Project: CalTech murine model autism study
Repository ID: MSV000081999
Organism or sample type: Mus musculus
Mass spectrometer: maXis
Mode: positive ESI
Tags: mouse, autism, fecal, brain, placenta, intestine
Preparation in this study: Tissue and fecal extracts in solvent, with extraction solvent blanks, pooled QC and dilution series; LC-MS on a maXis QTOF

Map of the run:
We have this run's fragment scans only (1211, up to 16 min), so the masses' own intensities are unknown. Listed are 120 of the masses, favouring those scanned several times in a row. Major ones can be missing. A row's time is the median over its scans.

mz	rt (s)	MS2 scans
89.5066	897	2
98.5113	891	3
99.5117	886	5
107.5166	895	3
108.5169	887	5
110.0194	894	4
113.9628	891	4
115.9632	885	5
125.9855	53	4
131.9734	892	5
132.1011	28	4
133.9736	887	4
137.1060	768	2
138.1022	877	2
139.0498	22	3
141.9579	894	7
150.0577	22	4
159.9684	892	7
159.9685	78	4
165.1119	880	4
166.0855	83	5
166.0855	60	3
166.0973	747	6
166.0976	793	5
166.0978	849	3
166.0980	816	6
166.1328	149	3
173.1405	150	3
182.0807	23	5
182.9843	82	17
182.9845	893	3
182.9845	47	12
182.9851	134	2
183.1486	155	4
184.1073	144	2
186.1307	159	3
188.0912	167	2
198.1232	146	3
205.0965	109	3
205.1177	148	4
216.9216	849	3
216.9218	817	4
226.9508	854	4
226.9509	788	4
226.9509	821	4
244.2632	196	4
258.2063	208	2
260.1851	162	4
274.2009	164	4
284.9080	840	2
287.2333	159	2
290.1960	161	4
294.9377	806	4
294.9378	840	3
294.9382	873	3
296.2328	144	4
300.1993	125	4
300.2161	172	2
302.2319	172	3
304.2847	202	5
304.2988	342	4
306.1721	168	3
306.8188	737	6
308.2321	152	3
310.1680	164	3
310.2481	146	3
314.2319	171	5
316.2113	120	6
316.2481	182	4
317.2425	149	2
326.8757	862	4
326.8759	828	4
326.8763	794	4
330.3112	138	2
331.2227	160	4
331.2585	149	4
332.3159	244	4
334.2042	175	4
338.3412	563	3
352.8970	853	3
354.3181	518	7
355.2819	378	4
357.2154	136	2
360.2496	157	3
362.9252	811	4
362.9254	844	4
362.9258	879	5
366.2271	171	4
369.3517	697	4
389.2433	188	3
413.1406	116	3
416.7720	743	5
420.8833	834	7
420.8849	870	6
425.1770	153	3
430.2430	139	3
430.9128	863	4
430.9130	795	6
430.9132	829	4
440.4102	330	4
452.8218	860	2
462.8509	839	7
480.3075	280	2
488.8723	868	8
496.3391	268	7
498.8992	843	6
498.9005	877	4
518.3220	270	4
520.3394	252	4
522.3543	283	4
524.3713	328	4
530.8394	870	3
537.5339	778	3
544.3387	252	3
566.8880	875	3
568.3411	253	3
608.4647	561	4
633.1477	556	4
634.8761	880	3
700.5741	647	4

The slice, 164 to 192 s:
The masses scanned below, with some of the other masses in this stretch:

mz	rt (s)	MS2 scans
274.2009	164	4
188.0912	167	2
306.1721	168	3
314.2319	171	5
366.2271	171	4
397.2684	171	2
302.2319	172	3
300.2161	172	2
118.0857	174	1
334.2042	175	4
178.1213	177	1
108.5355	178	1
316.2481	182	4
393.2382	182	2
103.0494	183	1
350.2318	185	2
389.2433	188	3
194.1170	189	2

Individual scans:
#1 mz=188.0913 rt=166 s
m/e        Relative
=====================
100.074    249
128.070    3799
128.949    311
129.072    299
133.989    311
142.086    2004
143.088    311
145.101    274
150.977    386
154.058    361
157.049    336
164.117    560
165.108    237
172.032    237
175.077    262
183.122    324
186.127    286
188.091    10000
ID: Ion C8H14NO4+, likely [M+H]+ of C8H13NO4; structure open. Estimated probability 0.99. Class: Carboxylic acids and derivatives.
Peaks: 100.074: C5H10NO+ (loss of C3H4O3); 128.070: C6H10NO2+ (loss of C2H4O2); 142.086: C7H12NO2+ (loss of CH2O2); 157.049: C7H9O4+ (loss of CH5N); 188.091: C8H14NO4+ (precursor)

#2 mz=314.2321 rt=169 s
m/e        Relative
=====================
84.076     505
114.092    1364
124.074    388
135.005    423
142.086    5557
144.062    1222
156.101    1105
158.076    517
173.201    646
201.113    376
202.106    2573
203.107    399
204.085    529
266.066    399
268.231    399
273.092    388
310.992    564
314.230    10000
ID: Tentative composition C17H32NO4+. Estimated probability 0.85.
Peaks: 114.092: C6H12NO+; 124.074: C7H10NO+ (loss of C10H22O3); 142.086: C7H12NO2+ (loss of C10H20O2); 156.101: C8H14NO2+ (loss of C9H18O2); 201.113: C10H17O4+ (loss of C7H15N); 202.106: C9H16NO4+ (loss of C8H16); 314.230: C17H32NO4+ (precursor)

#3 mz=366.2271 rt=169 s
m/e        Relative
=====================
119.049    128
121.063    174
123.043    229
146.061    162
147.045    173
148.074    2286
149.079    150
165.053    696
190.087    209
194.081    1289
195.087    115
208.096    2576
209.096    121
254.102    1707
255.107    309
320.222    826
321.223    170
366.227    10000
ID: Ion C20H32NO5+, likely [M+H]+ of C20H31NO5; structure open. Estimated probability 0.97. Class: Carboxylic acids and derivatives.
Peaks: 119.049: C8H7O+; 121.063: C8H9O+; 123.043: C7H7O2+; 147.045: C9H7O2+; 148.074: C9H10NO+; 165.053: C9H9O3+; 190.087: C11H12NO2+ (loss of C9H20O3); 194.081: C10H12NO3+ (loss of C10H20O2); 208.096: C11H14NO3+ (loss of C9H18O2); 254.102: C12H16NO5+ (loss of C8H16); 320.222: C19H30NO3+ (loss of CH2O2); 366.227: C20H32NO5+ (precursor)

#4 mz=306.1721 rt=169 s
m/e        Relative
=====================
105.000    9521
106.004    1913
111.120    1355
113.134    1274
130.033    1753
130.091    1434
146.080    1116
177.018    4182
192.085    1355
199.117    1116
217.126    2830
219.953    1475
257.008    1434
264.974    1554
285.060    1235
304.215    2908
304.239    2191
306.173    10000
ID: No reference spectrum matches. No confident formula.

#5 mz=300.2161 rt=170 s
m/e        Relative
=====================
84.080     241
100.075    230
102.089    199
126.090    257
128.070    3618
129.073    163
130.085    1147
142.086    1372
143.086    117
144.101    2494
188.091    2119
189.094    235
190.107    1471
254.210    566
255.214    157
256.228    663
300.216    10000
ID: Composition C16H30NO4+; not identified further. Estimated probability 0.99. Class: Carboxylic acids and derivatives.
Peaks: 84.080: C5H10N+; 100.075: C5H10NO+; 126.090: C7H12NO+ (loss of C9H18O3); 128.070: C6H10NO2+ (loss of C10H20O2); 130.085: C6H12NO2+ (loss of C10H18O2); 142.086: C7H12NO2+ (loss of C9H18O2); 144.101: C7H14NO2+ (loss of C9H16O2); 188.091: C8H14NO4+ (loss of C8H16); 190.107: C8H16NO4+ (loss of C8H14); 254.210: C15H28NO2+ (loss of CH2O2); 256.228: C15H30NO2+ (loss of CO2); 300.216: C16H30NO4+ (precursor)

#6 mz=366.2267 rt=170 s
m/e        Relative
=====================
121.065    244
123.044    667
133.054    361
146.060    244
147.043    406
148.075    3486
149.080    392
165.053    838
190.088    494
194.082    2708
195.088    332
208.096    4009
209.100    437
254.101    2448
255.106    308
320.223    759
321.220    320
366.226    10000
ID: Ion C20H32NO5+, likely [M+H]+ of C20H31NO5; structure open. Estimated probability 0.96. Class: Carboxylic acids and derivatives.
Peaks: 121.065: C8H9O+; 123.044: C7H7O2+; 146.060: C9H8NO+; 147.043: C9H7O2+; 148.075: C9H10NO+; 165.053: C9H9O3+; 194.082: C10H12NO3+ (loss of C10H20O2); 208.096: C11H14NO3+ (loss of C9H18O2); 254.101: C12H16NO5+ (loss of C8H16); 320.223: C19H30NO3+ (loss of CH2O2); 366.226: C20H32NO5+ (precursor)

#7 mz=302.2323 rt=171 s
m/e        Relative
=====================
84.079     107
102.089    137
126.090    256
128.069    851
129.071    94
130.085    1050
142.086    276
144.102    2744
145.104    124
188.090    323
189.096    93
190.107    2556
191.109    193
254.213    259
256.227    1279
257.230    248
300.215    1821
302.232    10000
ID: Composition C16H32NO4+; not identified further. Estimated probability 0.97. Class: Carboxylic acids and derivatives.
Peaks: 126.090: C7H12NO+ (loss of C9H20O3); 128.069: C6H10NO2+ (loss of C10H22O2); 130.085: C6H12NO2+ (loss of C10H20O2); 142.086: C7H12NO2+ (loss of C9H20O2); 144.102: C7H14NO2+ (loss of C9H18O2); 188.090: C8H14NO4+ (loss of C8H18); 190.107: C8H16NO4+ (loss of C8H16); 254.213: C15H28NO2+ (loss of CH4O2); 256.227: C15H30NO2+ (loss of CH2O2); 302.232: C16H32NO4+ (precursor)

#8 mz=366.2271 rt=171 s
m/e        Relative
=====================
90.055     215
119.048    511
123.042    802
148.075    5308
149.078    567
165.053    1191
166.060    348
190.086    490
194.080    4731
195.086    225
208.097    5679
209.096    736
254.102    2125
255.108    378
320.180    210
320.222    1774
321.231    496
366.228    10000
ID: Ion C20H32NO5+, likely [M+H]+ of C20H31NO5; structure open. Estimated probability 0.95. Class: Carboxylic acids and derivatives.
Peaks: 119.048: C8H7O+; 148.075: C9H10NO+; 190.086: C11H12NO2+ (loss of C9H20O3); 194.080: C10H12NO3+ (loss of C10H20O2); 208.097: C11H14NO3+ (loss of C9H18O2); 254.102: C12H16NO5+ (loss of C8H16); 320.222: C19H30NO3+ (loss of CH2O2); 366.228: C20H32NO5+ (precursor)

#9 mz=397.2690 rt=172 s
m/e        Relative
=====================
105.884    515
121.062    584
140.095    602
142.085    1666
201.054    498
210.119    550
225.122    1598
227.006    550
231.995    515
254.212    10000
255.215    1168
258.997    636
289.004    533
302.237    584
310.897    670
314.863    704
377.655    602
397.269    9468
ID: Tentative composition C21H37N2O5+. A better scan would help confirm this. Estimated probability 0.74.
Peaks: 142.085: C7H12NO2+; 201.054: C12H9O3+; 225.122: C11H17N2O3+ (loss of C10H20O2); 254.212: C15H28NO2+ (loss of C6H9NO3); 397.269: C21H37N2O5+ (precursor)

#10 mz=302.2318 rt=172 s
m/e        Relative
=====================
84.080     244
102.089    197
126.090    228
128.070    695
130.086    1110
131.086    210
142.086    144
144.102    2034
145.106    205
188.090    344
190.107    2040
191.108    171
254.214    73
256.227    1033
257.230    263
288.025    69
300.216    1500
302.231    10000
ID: Composition C16H32NO4+; not identified further. Estimated probability 0.97. Class: Carboxylic acids and derivatives.
Peaks: 84.080: C5H10N+; 126.090: C7H12NO+ (loss of C9H20O3); 128.070: C6H10NO2+ (loss of C10H22O2); 130.086: C6H12NO2+ (loss of C10H20O2); 131.086: C10H11+; 142.086: C7H12NO2+ (loss of C9H20O2); 144.102: C7H14NO2+ (loss of C9H18O2); 188.090: C8H14NO4+ (loss of C8H18); 190.107: C8H16NO4+ (loss of C8H16); 256.227: C15H30NO2+ (loss of CH2O2); 302.231: C16H32NO4+ (precursor)

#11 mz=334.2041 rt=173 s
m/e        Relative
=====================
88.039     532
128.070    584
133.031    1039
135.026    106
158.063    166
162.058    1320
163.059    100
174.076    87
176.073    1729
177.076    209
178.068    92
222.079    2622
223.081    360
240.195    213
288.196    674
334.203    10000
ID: Ion C16H32NO4S+, likely [M+H]+ of C16H31NO4S; structure open. Estimated probability 0.99. Class: Carboxylic acids and derivatives.
Peaks: 88.039: C3H6NO2+; 128.070: C6H10NO2+; 133.031: C5H9O2S+; 135.026: C8H7S+; 158.063: C7H12NOS+ (loss of C9H20O3); 162.058: C6H12NO2S+ (loss of C10H20O2); 176.073: C7H14NO2S+ (loss of C9H18O2); 222.079: C8H16NO4S+ (loss of C8H16); 240.195: C14H26NO2+ (loss of C2H6O2S); 334.203: C16H32NO4S+ (precursor)

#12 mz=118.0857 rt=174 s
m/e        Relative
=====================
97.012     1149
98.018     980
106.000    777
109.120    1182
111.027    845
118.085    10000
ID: Tentative composition C5H12NO2+.

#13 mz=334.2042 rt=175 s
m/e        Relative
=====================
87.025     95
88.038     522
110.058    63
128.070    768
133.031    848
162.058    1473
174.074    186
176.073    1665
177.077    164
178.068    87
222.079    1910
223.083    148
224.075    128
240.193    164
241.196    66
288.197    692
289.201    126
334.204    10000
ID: Ion C16H32NO4S+, likely [M+H]+ of C16H31NO4S; structure open. Estimated probability 0.98. Class: Carboxylic acids and derivatives.
Peaks: 87.025: C4H7S+; 88.038: C3H6NO2+; 128.070: C6H10NO2+; 133.031: C5H9O2S+; 162.058: C6H12NO2S+ (loss of C10H20O2); 176.073: C7H14NO2S+ (loss of C9H18O2); 178.068: C10H12NS+; 222.079: C8H16NO4S+ (loss of C8H16); 240.193: C14H26NO2+ (loss of C2H6O2S); 288.197: C15H30NO2S+ (loss of CH2O2); 334.204: C16H32NO4S+ (precursor)

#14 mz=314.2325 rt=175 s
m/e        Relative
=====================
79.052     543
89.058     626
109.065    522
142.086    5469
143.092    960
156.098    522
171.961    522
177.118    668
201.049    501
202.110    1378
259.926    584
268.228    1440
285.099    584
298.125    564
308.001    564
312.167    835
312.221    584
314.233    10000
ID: Composition C17H32NO4+; not identified further. Estimated probability 0.97.
Peaks: 109.065: C7H9O+; 142.086: C7H12NO2+ (loss of C10H20O2); 268.228: C16H30NO2+ (loss of CH2O2); 314.233: C17H32NO4+ (precursor)

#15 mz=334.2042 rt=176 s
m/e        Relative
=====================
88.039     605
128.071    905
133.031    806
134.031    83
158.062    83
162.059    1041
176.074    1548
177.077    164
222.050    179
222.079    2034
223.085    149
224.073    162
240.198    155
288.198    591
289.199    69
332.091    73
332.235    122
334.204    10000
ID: Ion C16H32NO4S+, likely [M+H]+ of C16H31NO4S; structure open. Estimated probability 0.98. Class: Carboxylic acids and derivatives.
Peaks: 88.039: C3H6NO2+; 128.071: C6H10NO2+; 133.031: C5H9O2S+; 162.059: C6H12NO2S+ (loss of C10H20O2); 176.074: C7H14NO2S+ (loss of C9H18O2); 222.079: C8H16NO4S+ (loss of C8H16); 288.198: C15H30NO2S+ (loss of CH2O2); 334.204: C16H32NO4S+ (precursor)

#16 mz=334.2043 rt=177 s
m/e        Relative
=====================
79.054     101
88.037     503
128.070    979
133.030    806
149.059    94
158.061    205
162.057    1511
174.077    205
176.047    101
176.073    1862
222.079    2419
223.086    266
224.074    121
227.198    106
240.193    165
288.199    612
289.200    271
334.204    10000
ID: Ion C16H32NO4S+, likely [M+H]+ of C16H31NO4S; structure open. Estimated probability 0.96. Class: Carboxylic acids and derivatives.
Peaks: 79.054: C6H7+; 128.070: C6H10NO2+; 176.073: C7H14NO2S+ (loss of C9H18O2); 222.079: C8H16NO4S+ (loss of C8H16); 288.199: C15H30NO2S+ (loss of CH2O2); 334.204: C16H32NO4S+ (precursor)

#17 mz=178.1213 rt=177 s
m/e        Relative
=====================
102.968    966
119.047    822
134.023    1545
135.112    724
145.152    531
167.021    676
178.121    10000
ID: Tentative composition C11H16NO+. A better scan would help confirm this.

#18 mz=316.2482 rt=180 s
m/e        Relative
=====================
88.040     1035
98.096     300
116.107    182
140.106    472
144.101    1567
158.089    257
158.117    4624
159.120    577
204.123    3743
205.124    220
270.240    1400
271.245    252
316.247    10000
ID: Composition C17H34NO4+; not identified further. Estimated probability 1.00. Class: Carboxylic acids and derivatives.
Peaks: 88.040: C3H6NO2+; 98.096: C6H12N+; 140.106: C8H14NO+ (loss of C9H20O3); 144.101: C7H14NO2+ (loss of C10H20O2); 158.117: C8H16NO2+ (loss of C9H18O2); 204.123: C9H18NO4+ (loss of C8H16); 270.240: C16H32NO2+ (loss of CH2O2)

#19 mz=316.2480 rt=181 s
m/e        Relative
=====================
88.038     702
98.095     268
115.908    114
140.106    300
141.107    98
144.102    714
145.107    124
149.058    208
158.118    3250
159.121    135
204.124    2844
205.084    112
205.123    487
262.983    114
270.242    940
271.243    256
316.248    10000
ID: Composition C17H34NO4+; not identified further. Estimated probability 1.00. Class: Carboxylic acids and derivatives.
Peaks: 88.038: C3H6NO2+; 98.095: C6H12N+; 140.106: C8H14NO+ (loss of C9H20O3); 144.102: C7H14NO2+ (loss of C10H20O2); 158.118: C8H16NO2+ (loss of C9H18O2); 204.124: C9H18NO4+ (loss of C8H16); 270.242: C16H32NO2+ (loss of CH2O2)

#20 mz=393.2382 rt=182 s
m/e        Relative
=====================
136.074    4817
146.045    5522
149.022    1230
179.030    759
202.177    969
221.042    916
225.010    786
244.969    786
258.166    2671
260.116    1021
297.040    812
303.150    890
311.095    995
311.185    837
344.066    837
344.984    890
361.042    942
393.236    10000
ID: Tentative composition C21H33N2O5+.

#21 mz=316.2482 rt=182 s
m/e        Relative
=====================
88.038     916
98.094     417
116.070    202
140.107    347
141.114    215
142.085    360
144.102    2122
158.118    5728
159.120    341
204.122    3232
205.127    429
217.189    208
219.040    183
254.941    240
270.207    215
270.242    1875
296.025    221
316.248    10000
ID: Composition C17H34NO4+; not identified further. Estimated probability 1.00. Class: Carboxylic acids and derivatives.
Peaks: 88.038: C3H6NO2+; 140.107: C8H14NO+ (loss of C9H20O3); 144.102: C7H14NO2+ (loss of C10H20O2); 158.118: C8H16NO2+ (loss of C9H18O2); 204.122: C9H18NO4+ (loss of C8H16); 270.242: C16H32NO2+ (loss of CH2O2); 316.248: C17H34NO4+ (precursor)

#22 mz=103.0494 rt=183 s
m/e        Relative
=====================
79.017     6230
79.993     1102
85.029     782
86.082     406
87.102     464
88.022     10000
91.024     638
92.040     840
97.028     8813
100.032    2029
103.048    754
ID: Tentative composition C3H7N2O2+. A better scan would help confirm this. Much of the strong signal is not assigned to this ion.

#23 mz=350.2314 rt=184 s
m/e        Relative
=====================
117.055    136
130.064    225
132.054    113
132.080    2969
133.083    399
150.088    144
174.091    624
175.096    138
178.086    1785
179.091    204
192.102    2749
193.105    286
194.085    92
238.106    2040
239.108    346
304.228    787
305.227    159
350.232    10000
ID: Ion C20H32NO4+, likely [M+H]+ of C20H31NO4; structure open. Estimated probability 0.97. Class: Carboxylic acids and derivatives.
Structure candidates for C20H31NO4 [M+H]+, most likely first: CCCCC(CC)COC(=O)CCNC(Cc1ccccc1)C(=O)O (in silico): 0.16; other: 0.84
Peaks: 117.055: C5H9O3+; 130.064: C9H8N+; 132.080: C9H10N+; 174.091: C11H12NO+ (loss of C9H20O3); 178.086: C10H12NO2+ (loss of C10H20O2); 192.102: C11H14NO2+ (loss of C9H18O2); 238.106: C12H16NO4+ (loss of C8H16); 304.228: C19H30NO2+ (loss of CH2O2); 350.232: C20H32NO4+ (precursor)

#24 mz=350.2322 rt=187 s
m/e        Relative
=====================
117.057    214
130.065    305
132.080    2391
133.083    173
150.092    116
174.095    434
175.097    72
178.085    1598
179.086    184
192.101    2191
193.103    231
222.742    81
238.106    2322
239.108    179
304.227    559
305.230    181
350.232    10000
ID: Ion C20H32NO4+, likely [M+H]+ of C20H31NO4; structure open. Estimated probability 0.98. Class: Carboxylic acids and derivatives.
Structure candidates for C20H31NO4 [M+H]+, most likely first: CCCCC(CC)COC(=O)CCNC(Cc1ccccc1)C(=O)O (in silico): 0.16; other: 0.84
Peaks: 130.065: C9H8N+; 132.080: C9H10N+; 150.092: C9H12NO+; 178.085: C10H12NO2+ (loss of C10H20O2); 192.101: C11H14NO2+ (loss of C9H18O2); 238.106: C12H16NO4+ (loss of C8H16); 304.227: C19H30NO2+ (loss of CH2O2); 350.232: C20H32NO4+ (precursor)

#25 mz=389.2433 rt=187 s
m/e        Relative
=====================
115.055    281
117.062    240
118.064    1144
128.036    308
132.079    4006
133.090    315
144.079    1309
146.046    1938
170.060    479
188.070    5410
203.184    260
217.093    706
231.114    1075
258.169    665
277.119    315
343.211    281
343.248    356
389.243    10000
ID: Ion C22H33N2O4+, likely [M+H]+ of C22H32N2O4; structure open. Estimated probability 0.93. Class: Carboxylic acids and derivatives.
Structure candidates for C22H32N2O4 [M+H]+, most likely first: CCCCCCCCOC(=O)CCNC(Cc1c[nH]c2ccccc12)C(=O)O (in silico): 0.09; CCCCC(CC)COC(=O)CCNC(Cc1c[nH]c2ccccc12)C(=O)O (in silico): 0.08; other: 0.83
Peaks: 115.055: C9H7+; 118.064: C8H8N+; 132.079: C9H10N+; 144.079: C10H10N+; 146.046: C5H8NO4+; 170.060: C11H8NO+; 188.070: C11H10NO2+; 231.114: C13H15N2O2+ (loss of C9H18O2); 258.169: C13H24NO4+ (loss of C9H9N); 277.119: C14H17N2O4+ (loss of C8H16); 389.243: C22H33N2O4+ (precursor)

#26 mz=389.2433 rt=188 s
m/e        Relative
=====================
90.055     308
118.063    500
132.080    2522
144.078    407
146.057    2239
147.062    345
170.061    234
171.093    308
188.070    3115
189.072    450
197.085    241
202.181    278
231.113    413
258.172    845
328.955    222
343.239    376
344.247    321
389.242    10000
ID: Ion C22H33N2O4+, likely [M+H]+ of C22H32N2O4; structure open. Estimated probability 0.94. Class: Carboxylic acids and derivatives.
Structure candidates for C22H32N2O4 [M+H]+, most likely first: CCCCCCCCOC(=O)CCNC(Cc1c[nH]c2ccccc12)C(=O)O (in silico): 0.09; CCCCC(CC)COC(=O)CCNC(Cc1c[nH]c2ccccc12)C(=O)O (in silico): 0.08; other: 0.83
Peaks: 90.055: C3H8NO2+; 132.080: C9H10N+; 170.061: C11H8NO+; 171.093: C11H11N2+; 188.070: C11H10NO2+; 202.181: C11H24NO2+ (loss of C11H9NO2); 231.113: C13H15N2O2+ (loss of C9H18O2); 343.239: C21H31N2O2+ (loss of CH2O2); 389.242: C22H33N2O4+ (precursor)

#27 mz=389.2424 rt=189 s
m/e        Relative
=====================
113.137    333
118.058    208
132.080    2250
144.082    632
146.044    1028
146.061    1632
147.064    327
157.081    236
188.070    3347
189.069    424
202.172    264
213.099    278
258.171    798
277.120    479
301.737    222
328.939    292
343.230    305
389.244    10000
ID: Ion C22H33N2O4+, likely [M+H]+ of C22H32N2O4; structure open. Estimated probability 0.92. Class: Carboxylic acids and derivatives.
Structure candidates for C22H32N2O4 [M+H]+, most likely first: CCCCCCCCOC(=O)CCNC(Cc1c[nH]c2ccccc12)C(=O)O (in silico): 0.09; CCCCC(CC)COC(=O)CCNC(Cc1c[nH]c2ccccc12)C(=O)O (in silico): 0.08; other: 0.83
Peaks: 132.080: C9H10N+; 146.044: C5H8NO4+; 146.061: C9H8NO+; 188.070: C11H10NO2+; 189.069: C15H9+; 258.171: C13H24NO4+ (loss of C9H9N); 277.120: C14H17N2O4+ (loss of C8H16); 389.244: C22H33N2O4+ (precursor)

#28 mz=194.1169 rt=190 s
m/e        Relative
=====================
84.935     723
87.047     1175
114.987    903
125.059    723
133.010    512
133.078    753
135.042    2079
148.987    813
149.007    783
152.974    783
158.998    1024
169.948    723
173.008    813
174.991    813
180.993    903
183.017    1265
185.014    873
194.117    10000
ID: Tentative composition C11H16NO2+.

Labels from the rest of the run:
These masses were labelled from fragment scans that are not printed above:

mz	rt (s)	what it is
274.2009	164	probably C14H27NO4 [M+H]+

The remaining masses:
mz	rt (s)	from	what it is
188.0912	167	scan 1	probably C8H13NO4 [M+H]+
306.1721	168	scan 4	not assigned
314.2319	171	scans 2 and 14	tentatively C17H32NO4+
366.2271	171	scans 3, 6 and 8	probably C20H31NO5 [M+H]+
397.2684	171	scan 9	tentatively C21H37N2O5+
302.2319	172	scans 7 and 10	C16H32NO4+
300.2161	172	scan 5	C16H30NO4+
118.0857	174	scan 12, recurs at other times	tentatively C5H12NO2+ (perhaps background, or a peak's tail)
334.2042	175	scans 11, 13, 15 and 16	probably C16H31NO4S [M+H]+
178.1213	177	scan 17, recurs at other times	tentatively C11H16NO+ (perhaps background, or a peak's tail)
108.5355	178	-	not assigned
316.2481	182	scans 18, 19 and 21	C17H34NO4+
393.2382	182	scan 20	tentatively C21H33N2O5+
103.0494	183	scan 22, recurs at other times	tentatively C3H7N2O2+ (the spectrum may be mixed) (perhaps background, or a peak's tail)
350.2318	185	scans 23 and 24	probably C20H31NO4 [M+H]+
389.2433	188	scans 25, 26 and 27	probably C22H32N2O4 [M+H]+
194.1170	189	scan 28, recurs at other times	tentatively C11H16NO2+ (perhaps background, or a peak's tail)